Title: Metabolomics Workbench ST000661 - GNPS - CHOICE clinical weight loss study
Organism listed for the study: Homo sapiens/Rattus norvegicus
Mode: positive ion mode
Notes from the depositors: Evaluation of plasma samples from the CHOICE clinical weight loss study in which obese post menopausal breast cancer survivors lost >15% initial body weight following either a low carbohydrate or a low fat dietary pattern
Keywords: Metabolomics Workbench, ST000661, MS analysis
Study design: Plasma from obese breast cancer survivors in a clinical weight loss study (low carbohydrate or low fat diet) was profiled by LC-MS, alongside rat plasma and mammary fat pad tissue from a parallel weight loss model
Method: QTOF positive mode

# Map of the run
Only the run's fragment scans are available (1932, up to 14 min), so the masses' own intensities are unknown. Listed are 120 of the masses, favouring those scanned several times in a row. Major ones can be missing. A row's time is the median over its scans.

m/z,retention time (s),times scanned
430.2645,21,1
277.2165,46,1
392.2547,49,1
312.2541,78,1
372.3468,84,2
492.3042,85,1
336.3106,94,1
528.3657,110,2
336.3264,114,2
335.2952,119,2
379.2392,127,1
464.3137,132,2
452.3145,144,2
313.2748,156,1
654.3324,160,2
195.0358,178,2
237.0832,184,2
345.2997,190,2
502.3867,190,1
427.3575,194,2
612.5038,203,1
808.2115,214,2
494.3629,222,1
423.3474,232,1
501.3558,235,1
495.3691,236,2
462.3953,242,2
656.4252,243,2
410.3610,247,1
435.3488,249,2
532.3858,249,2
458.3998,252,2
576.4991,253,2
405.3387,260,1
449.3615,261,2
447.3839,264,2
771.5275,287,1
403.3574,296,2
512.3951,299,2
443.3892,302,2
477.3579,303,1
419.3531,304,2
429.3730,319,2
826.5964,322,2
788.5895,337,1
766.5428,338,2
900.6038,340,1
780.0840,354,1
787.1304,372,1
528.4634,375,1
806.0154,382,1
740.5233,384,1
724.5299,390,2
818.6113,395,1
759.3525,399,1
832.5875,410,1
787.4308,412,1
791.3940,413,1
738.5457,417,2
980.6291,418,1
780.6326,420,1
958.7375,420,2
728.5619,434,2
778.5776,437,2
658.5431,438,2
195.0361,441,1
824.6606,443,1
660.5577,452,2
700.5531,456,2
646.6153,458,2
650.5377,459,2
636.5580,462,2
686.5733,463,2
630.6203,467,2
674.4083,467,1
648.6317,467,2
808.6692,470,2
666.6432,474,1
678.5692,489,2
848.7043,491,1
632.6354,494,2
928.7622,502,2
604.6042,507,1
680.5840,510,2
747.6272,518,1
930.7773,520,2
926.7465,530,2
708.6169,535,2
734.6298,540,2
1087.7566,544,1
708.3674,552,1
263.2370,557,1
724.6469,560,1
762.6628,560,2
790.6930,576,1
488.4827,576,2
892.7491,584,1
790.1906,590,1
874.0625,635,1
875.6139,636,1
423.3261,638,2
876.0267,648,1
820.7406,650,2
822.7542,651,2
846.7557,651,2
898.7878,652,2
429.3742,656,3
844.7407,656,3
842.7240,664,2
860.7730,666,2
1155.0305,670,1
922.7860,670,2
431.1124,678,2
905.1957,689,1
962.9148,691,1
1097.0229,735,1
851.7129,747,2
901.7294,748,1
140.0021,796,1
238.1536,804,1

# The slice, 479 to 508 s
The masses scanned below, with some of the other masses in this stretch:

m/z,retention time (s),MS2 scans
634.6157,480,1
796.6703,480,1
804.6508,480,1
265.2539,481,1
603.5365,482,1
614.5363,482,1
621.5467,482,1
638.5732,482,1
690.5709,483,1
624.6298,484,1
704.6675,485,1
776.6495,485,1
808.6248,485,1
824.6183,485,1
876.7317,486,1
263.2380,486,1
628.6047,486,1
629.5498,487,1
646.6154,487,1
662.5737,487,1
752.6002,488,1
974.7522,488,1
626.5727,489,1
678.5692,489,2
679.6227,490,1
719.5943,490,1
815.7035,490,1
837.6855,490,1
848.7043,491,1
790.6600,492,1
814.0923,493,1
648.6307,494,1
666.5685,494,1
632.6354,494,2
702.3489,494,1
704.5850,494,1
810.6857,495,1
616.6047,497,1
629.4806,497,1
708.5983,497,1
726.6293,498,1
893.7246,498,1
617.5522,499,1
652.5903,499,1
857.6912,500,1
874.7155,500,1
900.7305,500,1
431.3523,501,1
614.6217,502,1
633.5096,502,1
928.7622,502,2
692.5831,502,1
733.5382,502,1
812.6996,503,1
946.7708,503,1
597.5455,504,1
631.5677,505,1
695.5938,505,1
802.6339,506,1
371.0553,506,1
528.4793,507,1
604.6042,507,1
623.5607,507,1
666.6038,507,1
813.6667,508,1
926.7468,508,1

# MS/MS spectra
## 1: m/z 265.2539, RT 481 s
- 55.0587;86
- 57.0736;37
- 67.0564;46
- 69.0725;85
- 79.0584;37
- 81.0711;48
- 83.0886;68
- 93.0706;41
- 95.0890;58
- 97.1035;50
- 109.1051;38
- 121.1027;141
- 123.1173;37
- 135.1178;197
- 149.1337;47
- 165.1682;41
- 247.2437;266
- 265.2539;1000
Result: Ion formula C18H33O+; adduct and structure open. Possibly formed in the source.

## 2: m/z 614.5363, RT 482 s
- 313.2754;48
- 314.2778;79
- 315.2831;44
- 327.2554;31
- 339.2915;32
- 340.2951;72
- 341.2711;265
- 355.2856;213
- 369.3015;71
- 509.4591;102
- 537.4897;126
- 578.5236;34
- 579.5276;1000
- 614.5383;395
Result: Ion formula C36H72NO6+; adduct and structure open.

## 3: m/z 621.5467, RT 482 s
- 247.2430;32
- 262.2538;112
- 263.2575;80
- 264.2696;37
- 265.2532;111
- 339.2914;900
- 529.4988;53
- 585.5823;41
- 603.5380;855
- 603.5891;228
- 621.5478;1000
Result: Tentative composition C39H73O5+. Class: Glycerolipids.
Fragment ions:
  265.2532 = C18H33O+
  339.2914 = C21H39O3+
  529.4988 = C36H65O2+ (loss of C3H8O3)
  603.5380 = C39H71O4+ (loss of H2O)
  621.5478 = C39H73O5+ (precursor)

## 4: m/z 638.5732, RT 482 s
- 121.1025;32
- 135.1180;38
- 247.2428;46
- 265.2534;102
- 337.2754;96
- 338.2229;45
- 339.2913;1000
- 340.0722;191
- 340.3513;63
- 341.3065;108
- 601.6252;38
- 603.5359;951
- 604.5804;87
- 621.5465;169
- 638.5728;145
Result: Level 3: DG 18:1_18:1 | C39H72O5 | [M+NH4]+.
Fragment ions:
  247.2428 = C18H31+
  265.2534 = C18H33O+
  337.2754 = C21H37O3+
  339.2913 = C21H39O3+
  341.3065 = C21H41O3+
  603.5359 = C39H71O4+ (loss of H2O + NH3)
  621.5465 = C39H73O5+ (loss of NH3)
  638.5728 = C39H76NO5+ (precursor)

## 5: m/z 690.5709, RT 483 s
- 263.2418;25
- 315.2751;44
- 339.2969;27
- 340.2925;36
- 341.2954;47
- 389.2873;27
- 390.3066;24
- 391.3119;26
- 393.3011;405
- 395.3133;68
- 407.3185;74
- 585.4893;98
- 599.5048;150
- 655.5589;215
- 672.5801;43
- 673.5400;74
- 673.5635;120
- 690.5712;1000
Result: Tentative composition C42H76NO6+. A better scan would help confirm this.
Fragment ions:
  393.3011 = C24H41O4+
  407.3185 = C25H43O4+
  585.4893 = C38H65O4+ (loss of C4H11NO2)
  599.5048 = C39H67O4+ (loss of C3H9NO2)
  673.5400 = C42H73O6+ (loss of NH3)
  673.5635 = C42H75NO5+•
  690.5712 = C42H76NO6+ (precursor)

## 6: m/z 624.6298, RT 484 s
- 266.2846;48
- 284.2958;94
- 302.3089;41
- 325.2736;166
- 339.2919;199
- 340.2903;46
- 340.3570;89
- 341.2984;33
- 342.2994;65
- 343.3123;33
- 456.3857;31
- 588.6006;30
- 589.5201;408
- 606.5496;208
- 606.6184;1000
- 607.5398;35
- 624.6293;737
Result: C40H82NO3+; most likely C40H81NO3 as [M+H]+. No structure assigned.
Fragment ions:
  266.2846 = C18H36N+
  284.2958 = C18H38NO+
  325.2736 = C20H37O3+
  339.2919 = C21H39O3+
  340.3570 = C22H46NO+
  606.6184 = C40H80NO2+ (loss of H2O)
  624.6293 = C40H82NO3+ (precursor)

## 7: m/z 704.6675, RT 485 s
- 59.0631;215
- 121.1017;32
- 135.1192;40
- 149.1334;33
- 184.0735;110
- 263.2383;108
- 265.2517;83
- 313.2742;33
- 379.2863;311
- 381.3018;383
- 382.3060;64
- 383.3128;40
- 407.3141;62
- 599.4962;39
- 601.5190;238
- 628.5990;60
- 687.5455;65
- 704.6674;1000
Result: Small ions: 149.1334 C11H17+, 121.1017 C9H13+.

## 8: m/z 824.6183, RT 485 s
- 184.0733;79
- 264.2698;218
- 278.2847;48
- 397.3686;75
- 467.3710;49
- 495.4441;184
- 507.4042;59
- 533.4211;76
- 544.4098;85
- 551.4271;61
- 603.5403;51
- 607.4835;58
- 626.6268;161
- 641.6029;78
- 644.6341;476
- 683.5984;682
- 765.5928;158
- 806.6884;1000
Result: Tentative composition C47H87NO8P+.
Fragment ions:
  184.0733 = C5H15NO4P+
  264.2698 = C18H34N+
  278.2847 = C19H36N+
  397.3686 = C25H49O3+
  495.4441 = C31H59O4+
  507.4042 = C31H55O5+
  533.4211 = C33H57O5+
  626.6268 = C43H80NO+ (loss of C4H7O7P)
  641.6029 = C40H82O3P+ (loss of C7H5NO5)
  644.6341 = C43H82NO2+ (loss of C4H5O6P)
  683.5984 = C45H79O4+ (loss of C2H8NO4P)

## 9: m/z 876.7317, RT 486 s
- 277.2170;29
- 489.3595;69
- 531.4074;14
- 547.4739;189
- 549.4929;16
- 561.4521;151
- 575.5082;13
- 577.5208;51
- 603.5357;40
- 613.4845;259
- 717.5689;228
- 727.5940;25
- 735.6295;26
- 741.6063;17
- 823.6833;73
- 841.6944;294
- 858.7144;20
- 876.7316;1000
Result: Tentative composition C53H98NO8+.
Fragment ions:
  277.2170 = C18H29O2+
  489.3595 = C30H49O5+
  531.4074 = C33H55O5+
  547.4739 = C35H63O4+
  561.4521 = C35H61O5+
  577.5208 = C37H69O4+
  603.5357 = C39H71O4+
  717.5689 = C44H77O7+ (loss of C9H21NO)
  823.6833 = C53H91O6+ (loss of 2 H2O + NH3)
  841.6944 = C53H93O7+ (loss of H2O + NH3)
  876.7316 = C53H98NO8+ (precursor)

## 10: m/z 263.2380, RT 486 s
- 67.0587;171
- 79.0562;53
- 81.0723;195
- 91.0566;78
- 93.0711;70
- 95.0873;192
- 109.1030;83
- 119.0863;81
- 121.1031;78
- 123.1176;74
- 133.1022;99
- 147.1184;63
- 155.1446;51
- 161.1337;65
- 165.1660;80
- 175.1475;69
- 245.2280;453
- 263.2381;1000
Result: Precursor loses H2O to 245.2280. Small ions: 161.1337 C12H17+, 133.1022 C10H13+, 123.1176 C9H15+, 119.0863 C9H11+.

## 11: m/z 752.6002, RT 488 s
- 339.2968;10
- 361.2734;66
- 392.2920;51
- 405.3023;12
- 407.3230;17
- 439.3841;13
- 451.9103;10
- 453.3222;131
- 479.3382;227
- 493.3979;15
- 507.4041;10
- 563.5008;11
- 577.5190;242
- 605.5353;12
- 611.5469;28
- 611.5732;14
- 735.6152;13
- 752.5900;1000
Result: Tentative composition C44H82NO8+.
Fragment ions:
  361.2734 = C23H37O3+
  392.2920 = C24H40O4+•
  405.3023 = C25H41O4+
  453.3222 = C26H45O6+
  479.3382 = C28H47O6+
  507.4041 = C31H55O5+
  577.5190 = C37H69O4+ (loss of C7H13NO4)
  605.5353 = C35H73O7+ (loss of C9H9NO)

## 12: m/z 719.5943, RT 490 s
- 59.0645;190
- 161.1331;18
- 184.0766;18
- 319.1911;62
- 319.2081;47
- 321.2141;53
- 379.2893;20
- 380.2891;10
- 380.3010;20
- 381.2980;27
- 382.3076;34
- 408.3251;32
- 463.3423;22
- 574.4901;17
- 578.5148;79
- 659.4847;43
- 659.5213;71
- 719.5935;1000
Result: Tentative composition C43H79N2O6+. Another ion of the same compound would help confirm this.
Fragment ions:
  161.1331 = C12H17+
  184.0766 = C12H10NO+
  319.1911 = C19H27O4+
  319.2081 = C23H27O+
  379.2893 = C26H37NO+•
  380.3010 = C19H42NO6+
  381.2980 = C18H41N2O6+
  408.3251 = C25H44O4+•
  463.3423 = C28H47O5+
  578.5148 = C36H68NO4+ (loss of C7H11NO2)
  719.5935 = C43H79N2O6+ (precursor)

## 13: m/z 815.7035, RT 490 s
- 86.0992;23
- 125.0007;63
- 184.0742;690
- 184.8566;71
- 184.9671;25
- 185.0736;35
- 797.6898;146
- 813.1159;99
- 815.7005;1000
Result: Level 3: SM 42:1;O2 | C47H95N2O6P | [M+H]+.
Fragment ions:
  125.0007 = C2H6O4P+
  184.0742 = C5H15NO4P+
  797.6898 = C47H94N2O5P+ (loss of H2O)
  815.7005 = C47H96N2O6P+ (precursor)

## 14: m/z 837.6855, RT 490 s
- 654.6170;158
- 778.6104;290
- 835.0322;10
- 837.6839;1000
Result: Comes out with scan 13, and together they fit one molecule, C47H95N2O6P, as [M+H]+ there and [M+Na]+ here. So this ion is probably C47H95N2NaO6P+.
Fragment ions:
  778.6104 = C44H86NNaO6P+ (loss of C3H9N)
  837.6839 = C47H95N2NaO6P+ (precursor)

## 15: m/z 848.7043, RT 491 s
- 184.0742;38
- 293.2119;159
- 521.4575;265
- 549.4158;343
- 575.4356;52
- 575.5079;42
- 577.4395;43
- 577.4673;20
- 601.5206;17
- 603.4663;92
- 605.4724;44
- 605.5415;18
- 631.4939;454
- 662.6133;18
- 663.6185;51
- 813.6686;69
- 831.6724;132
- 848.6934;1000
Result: Tentative composition C51H94NO8+.
Fragment ions:
  293.2119 = C18H29O3+
  521.4575 = C33H61O4+
  549.4158 = C33H57O6+
  577.4673 = C32H65O8+
  603.4663 = C37H63O6+
  631.4939 = C39H67O6+
  662.6133 = C42H80NO4+ (loss of C9H14O4)
  831.6724 = C51H91O8+ (loss of NH3)
  848.6934 = C51H94NO8+ (precursor)

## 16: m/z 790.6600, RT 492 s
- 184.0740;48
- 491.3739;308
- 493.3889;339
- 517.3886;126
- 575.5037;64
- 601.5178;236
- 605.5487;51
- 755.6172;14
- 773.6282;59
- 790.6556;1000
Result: Tentative composition C48H88NO7+.
Fragment ions:
  491.3739 = C30H51O5+
  493.3889 = C30H53O5+
  517.3886 = C32H53O5+
  575.5037 = C37H67O4+
  601.5178 = C39H69O4+ (loss of C9H19NO3)
  755.6172 = C48H83O6+ (loss of H2O + NH3)
  773.6282 = C48H85O7+ (loss of NH3)
  790.6556 = C48H88NO7+ (precursor)

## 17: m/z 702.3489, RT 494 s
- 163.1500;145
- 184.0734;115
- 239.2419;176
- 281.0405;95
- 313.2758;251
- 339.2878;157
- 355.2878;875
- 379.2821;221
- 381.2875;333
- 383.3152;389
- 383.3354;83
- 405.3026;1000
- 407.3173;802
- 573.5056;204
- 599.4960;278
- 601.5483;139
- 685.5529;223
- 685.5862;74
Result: No confident match or formula.

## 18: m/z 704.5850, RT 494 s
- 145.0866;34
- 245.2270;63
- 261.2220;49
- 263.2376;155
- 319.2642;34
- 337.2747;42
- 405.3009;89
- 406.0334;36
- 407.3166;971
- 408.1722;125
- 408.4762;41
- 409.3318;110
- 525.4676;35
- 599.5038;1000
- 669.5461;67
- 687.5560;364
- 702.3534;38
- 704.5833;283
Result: C43H78NO6+; most likely C43H74O6 as [M+NH4]+. No structure assigned. Class: Glycerolipids.
Fragment ions:
  245.2270 = C18H29+
  261.2220 = C18H29O+
  263.2376 = C18H31O+
  337.2747 = C21H37O3+
  405.3009 = C25H41O4+
  407.3166 = C25H43O4+
  409.3318 = C25H45O4+
  599.5038 = C39H67O4+ (loss of C4H11NO2)
  669.5461 = C43H73O5+ (loss of H2O + NH3)
  687.5560 = C43H75O6+ (loss of NH3)
  704.5833 = C43H78NO6+ (precursor)

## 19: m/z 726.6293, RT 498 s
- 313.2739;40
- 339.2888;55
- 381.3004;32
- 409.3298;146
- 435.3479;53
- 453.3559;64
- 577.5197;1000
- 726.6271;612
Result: Tentative composition C43H84NO7+.
Fragment ions:
  339.2888 = C21H39O3+
  577.5197 = C37H69O4+ (loss of C6H15NO3)
  726.6271 = C43H84NO7+ (precursor)

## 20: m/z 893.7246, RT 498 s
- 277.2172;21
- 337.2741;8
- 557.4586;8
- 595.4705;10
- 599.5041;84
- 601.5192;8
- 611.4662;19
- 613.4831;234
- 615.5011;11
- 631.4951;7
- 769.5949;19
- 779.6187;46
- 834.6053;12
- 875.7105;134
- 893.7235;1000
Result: Tentative composition C57H97O7+.
Fragment ions:
  277.2172 = C18H29O2+
  599.5041 = C39H67O4+
  611.4662 = C39H63O5+
  613.4831 = C39H65O5+
  615.5011 = C39H67O5+
  779.6187 = C50H83O6+ (loss of C7H14O)
  875.7105 = C57H95O6+ (loss of H2O)
  893.7235 = C57H97O7+ (precursor)

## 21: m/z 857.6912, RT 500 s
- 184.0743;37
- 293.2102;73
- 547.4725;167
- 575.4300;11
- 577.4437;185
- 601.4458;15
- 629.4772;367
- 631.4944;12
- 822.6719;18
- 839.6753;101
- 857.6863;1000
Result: Tentative composition C53H93O8+. Another ion of the same compound would help confirm this.
Fragment ions:
  547.4725 = C35H63O4+
  601.4458 = C37H61O6+
  629.4772 = C39H65O6+
  839.6753 = C53H91O7+ (loss of H2O)
  857.6863 = C53H93O8+ (precursor)

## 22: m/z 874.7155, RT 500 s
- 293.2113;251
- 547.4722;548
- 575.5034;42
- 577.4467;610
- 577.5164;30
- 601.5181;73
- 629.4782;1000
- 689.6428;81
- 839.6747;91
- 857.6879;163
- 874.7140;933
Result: Tentative composition C53H96NO8+.
Fragment ions:
  293.2113 = C18H29O3+
  547.4722 = C35H63O4+
  575.5034 = C37H67O4+
  577.4467 = C35H61O6+
  601.5181 = C39H69O4+
  629.4782 = C39H65O6+
  689.6428 = C45H85O4+ (loss of C8H11NO4)
  839.6747 = C53H91O7+ (loss of H2O + NH3)
  857.6879 = C53H93O8+ (loss of NH3)
  874.7140 = C53H96NO8+ (precursor)

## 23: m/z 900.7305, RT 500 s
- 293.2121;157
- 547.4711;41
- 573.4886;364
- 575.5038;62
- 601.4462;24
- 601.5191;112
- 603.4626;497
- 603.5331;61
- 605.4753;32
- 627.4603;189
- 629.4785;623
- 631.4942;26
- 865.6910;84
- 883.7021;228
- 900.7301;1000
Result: Tentative composition C55H98NO8+.
Fragment ions:
  293.2121 = C18H29O3+
  547.4711 = C35H63O4+
  573.4886 = C37H65O4+
  575.5038 = C37H67O4+
  601.5191 = C39H69O4+
  603.4626 = C37H63O6+
  629.4785 = C39H65O6+
  631.4942 = C39H67O6+
  865.6910 = C55H93O7+ (loss of H2O + NH3)
  883.7021 = C55H95O8+ (loss of NH3)
  900.7301 = C55H98NO8+ (precursor)

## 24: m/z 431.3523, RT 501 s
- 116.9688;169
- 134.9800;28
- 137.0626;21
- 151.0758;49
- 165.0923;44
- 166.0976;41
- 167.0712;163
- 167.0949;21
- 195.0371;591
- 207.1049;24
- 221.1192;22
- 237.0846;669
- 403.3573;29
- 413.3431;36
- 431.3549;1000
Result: Small ions: 167.0712 C9H11O3+, 166.0976 C8H12N3O+.

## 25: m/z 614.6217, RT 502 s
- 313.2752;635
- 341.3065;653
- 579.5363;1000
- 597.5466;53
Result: Tentative composition C42H80NO+. Another ion of the same compound would help confirm this. Some main peaks are unassigned, so the spectrum may be mixed.

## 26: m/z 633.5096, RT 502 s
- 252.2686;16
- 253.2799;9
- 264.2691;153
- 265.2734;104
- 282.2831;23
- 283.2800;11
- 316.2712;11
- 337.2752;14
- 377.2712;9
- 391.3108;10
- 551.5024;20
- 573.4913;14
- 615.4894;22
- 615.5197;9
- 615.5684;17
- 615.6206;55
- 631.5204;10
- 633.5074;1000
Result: Tentative composition C37H70NaO6+. Another ion of the same compound would help confirm this.

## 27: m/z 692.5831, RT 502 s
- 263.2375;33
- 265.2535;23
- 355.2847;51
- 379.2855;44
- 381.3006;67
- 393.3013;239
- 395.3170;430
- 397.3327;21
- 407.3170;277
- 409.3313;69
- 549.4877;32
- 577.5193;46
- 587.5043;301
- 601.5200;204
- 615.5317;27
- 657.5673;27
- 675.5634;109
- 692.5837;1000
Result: Tentative composition C42H78NO6+.
Fragment ions:
  263.2375 = C18H31O+
  265.2535 = C18H33O+
  355.2847 = C21H39O4+
  379.2855 = C23H39O4+
  381.3006 = C23H41O4+
  393.3013 = C24H41O4+
  395.3170 = C24H43O4+
  397.3327 = C24H45O4+
  407.3170 = C25H43O4+
  409.3313 = C25H45O4+
  549.4877 = C35H65O4+ (loss of C7H13NO2)
  577.5193 = C37H69O4+ (loss of C5H9NO2)
  587.5043 = C38H67O4+ (loss of C4H11NO2)
  601.5200 = C39H69O4+ (loss of C3H9NO2)
  692.5837 = C42H78NO6+ (precursor)

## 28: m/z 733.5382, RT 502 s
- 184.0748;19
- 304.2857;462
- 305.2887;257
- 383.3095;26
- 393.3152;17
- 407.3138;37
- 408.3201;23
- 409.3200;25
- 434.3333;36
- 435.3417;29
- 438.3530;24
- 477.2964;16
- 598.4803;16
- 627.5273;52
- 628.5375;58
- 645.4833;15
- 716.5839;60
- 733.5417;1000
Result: Tentative composition C45H74NaO6+. Another ion of the same compound would help confirm this.

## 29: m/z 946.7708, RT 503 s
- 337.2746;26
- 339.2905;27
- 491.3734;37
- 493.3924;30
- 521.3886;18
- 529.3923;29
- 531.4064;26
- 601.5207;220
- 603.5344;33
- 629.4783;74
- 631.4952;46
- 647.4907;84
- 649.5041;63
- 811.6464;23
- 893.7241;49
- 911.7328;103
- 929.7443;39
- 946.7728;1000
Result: Tentative composition C57H104NO9+.
Fragment ions:
  337.2746 = C21H37O3+
  339.2905 = C21H39O3+
  491.3734 = C30H51O5+
  529.3923 = C33H53O5+
  531.4064 = C33H55O5+
  601.5207 = C39H69O4+
  603.5344 = C39H71O4+
  629.4783 = C39H65O6+
  631.4952 = C39H67O6+
  647.4907 = C39H67O7+
  649.5041 = C39H69O7+
  893.7241 = C57H97O7+ (loss of 2 H2O + NH3)
  911.7328 = C57H99O8+ (loss of H2O + NH3)
  929.7443 = C57H101O9+ (loss of NH3)
  946.7728 = C57H104NO9+ (precursor)

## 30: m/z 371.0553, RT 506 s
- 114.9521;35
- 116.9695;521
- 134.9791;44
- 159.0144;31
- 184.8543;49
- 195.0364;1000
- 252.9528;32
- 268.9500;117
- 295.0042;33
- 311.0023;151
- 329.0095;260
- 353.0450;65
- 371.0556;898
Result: Reads as metal adduct ion.

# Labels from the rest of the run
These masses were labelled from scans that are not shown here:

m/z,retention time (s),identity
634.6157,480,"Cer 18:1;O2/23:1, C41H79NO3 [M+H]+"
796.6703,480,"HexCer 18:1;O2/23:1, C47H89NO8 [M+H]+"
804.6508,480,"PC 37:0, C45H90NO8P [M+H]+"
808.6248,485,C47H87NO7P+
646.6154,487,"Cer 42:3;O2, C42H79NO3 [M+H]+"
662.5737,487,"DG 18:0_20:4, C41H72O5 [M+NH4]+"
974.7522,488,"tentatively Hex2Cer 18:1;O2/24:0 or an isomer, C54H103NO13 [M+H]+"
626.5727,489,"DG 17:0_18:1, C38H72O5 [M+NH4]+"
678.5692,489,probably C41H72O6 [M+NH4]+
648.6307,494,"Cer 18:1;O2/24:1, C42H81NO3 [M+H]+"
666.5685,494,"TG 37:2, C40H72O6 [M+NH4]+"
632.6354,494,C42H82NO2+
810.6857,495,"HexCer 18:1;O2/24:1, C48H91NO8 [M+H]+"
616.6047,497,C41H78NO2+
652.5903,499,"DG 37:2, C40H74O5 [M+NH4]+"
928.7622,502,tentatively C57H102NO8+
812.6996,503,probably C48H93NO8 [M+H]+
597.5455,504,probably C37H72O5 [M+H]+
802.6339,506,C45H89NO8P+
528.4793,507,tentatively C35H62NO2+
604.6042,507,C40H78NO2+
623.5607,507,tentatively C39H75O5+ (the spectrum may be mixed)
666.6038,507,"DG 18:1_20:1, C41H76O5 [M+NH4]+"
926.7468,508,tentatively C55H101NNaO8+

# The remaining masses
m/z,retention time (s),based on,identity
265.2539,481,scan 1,probably C18H33O+
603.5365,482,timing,probably [M+H-H2O]+ of the molecule that gives 638.5732 (DG 18:1_18:1)
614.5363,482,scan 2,probably C36H72NO6+
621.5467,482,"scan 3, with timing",probably [M+H]+ of the molecule that gives 638.5732 (DG 18:1_18:1)
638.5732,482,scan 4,"DG 18:1_18:1, C39H72O5 [M+NH4]+"
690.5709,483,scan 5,tentatively C42H76NO6+
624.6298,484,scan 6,probably C40H81NO3 [M+H]+
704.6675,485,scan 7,not assigned
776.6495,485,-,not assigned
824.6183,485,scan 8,tentatively C47H87NO8P+
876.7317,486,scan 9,tentatively C53H98NO8+
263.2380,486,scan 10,not assigned
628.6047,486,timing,probably [M+H-H2O]+ of the molecule that gives 646.6154 (Cer 42:3;O2)
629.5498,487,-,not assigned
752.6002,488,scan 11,tentatively C44H82NO8+
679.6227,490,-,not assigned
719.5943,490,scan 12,tentatively C43H79N2O6+
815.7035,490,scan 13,"SM 42:1;O2, C47H95N2O6P [M+H]+"
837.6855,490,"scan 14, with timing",probably [M+Na]+ of the molecule that gives 815.7035 (SM 42:1;O2)
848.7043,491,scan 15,tentatively C51H94NO8+
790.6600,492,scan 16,tentatively C48H88NO7+
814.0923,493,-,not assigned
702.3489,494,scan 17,not assigned
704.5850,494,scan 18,probably C43H74O6 [M+NH4]+
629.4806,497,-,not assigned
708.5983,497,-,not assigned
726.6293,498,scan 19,tentatively C43H84NO7+
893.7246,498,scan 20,tentatively C57H97O7+
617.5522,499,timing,probably [M+H-H2O]+ of the molecule that gives 652.5903 (DG 37:2)
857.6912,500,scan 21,tentatively C53H93O8+
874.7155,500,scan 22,tentatively C53H96NO8+
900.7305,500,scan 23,tentatively C55H98NO8+
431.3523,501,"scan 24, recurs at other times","not assigned (perhaps background, or a peak's tail)"
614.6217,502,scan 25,tentatively C42H80NO+ (the spectrum may be mixed)
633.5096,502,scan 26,tentatively C37H70NaO6+
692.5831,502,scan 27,tentatively C42H78NO6+
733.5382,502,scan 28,tentatively C45H74NaO6+
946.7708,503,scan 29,tentatively C57H104NO9+
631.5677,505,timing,probably [M+H-H2O]+ of the molecule that gives 666.6038 (DG 18:1_20:1)
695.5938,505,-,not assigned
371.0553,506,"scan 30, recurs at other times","probably a metal adduct ion (perhaps background, or a peak's tail)"
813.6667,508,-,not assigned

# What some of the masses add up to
- At 482 s, 3 masses probably come from one molecule, DG 18:1_18:1 (C39H72O5): 638.5732 [M+NH4]+, 621.5467 [M+H]+ and 603.5365 [M+H-H2O]+.
- At 487 s, 2 masses probably come from one molecule, Cer 42:3;O2 (C42H79NO3): 646.6154 [M+H]+ and 628.6047 [M+H-H2O]+.
- At 490 s, 2 masses probably come from one molecule, SM 42:1;O2 (C47H95N2O6P): 815.7035 [M+H]+ and 837.6855 [M+Na]+.
- At 499 s, 2 masses probably come from one molecule, DG 37:2 (C40H74O5): 652.5903 [M+NH4]+ and 617.5522 [M+H-H2O]+.
- At 507 s, 2 masses probably come from one molecule, DG 18:1_20:1 (C41H76O5): 666.6038 [M+NH4]+ and 631.5677 [M+H-H2O]+.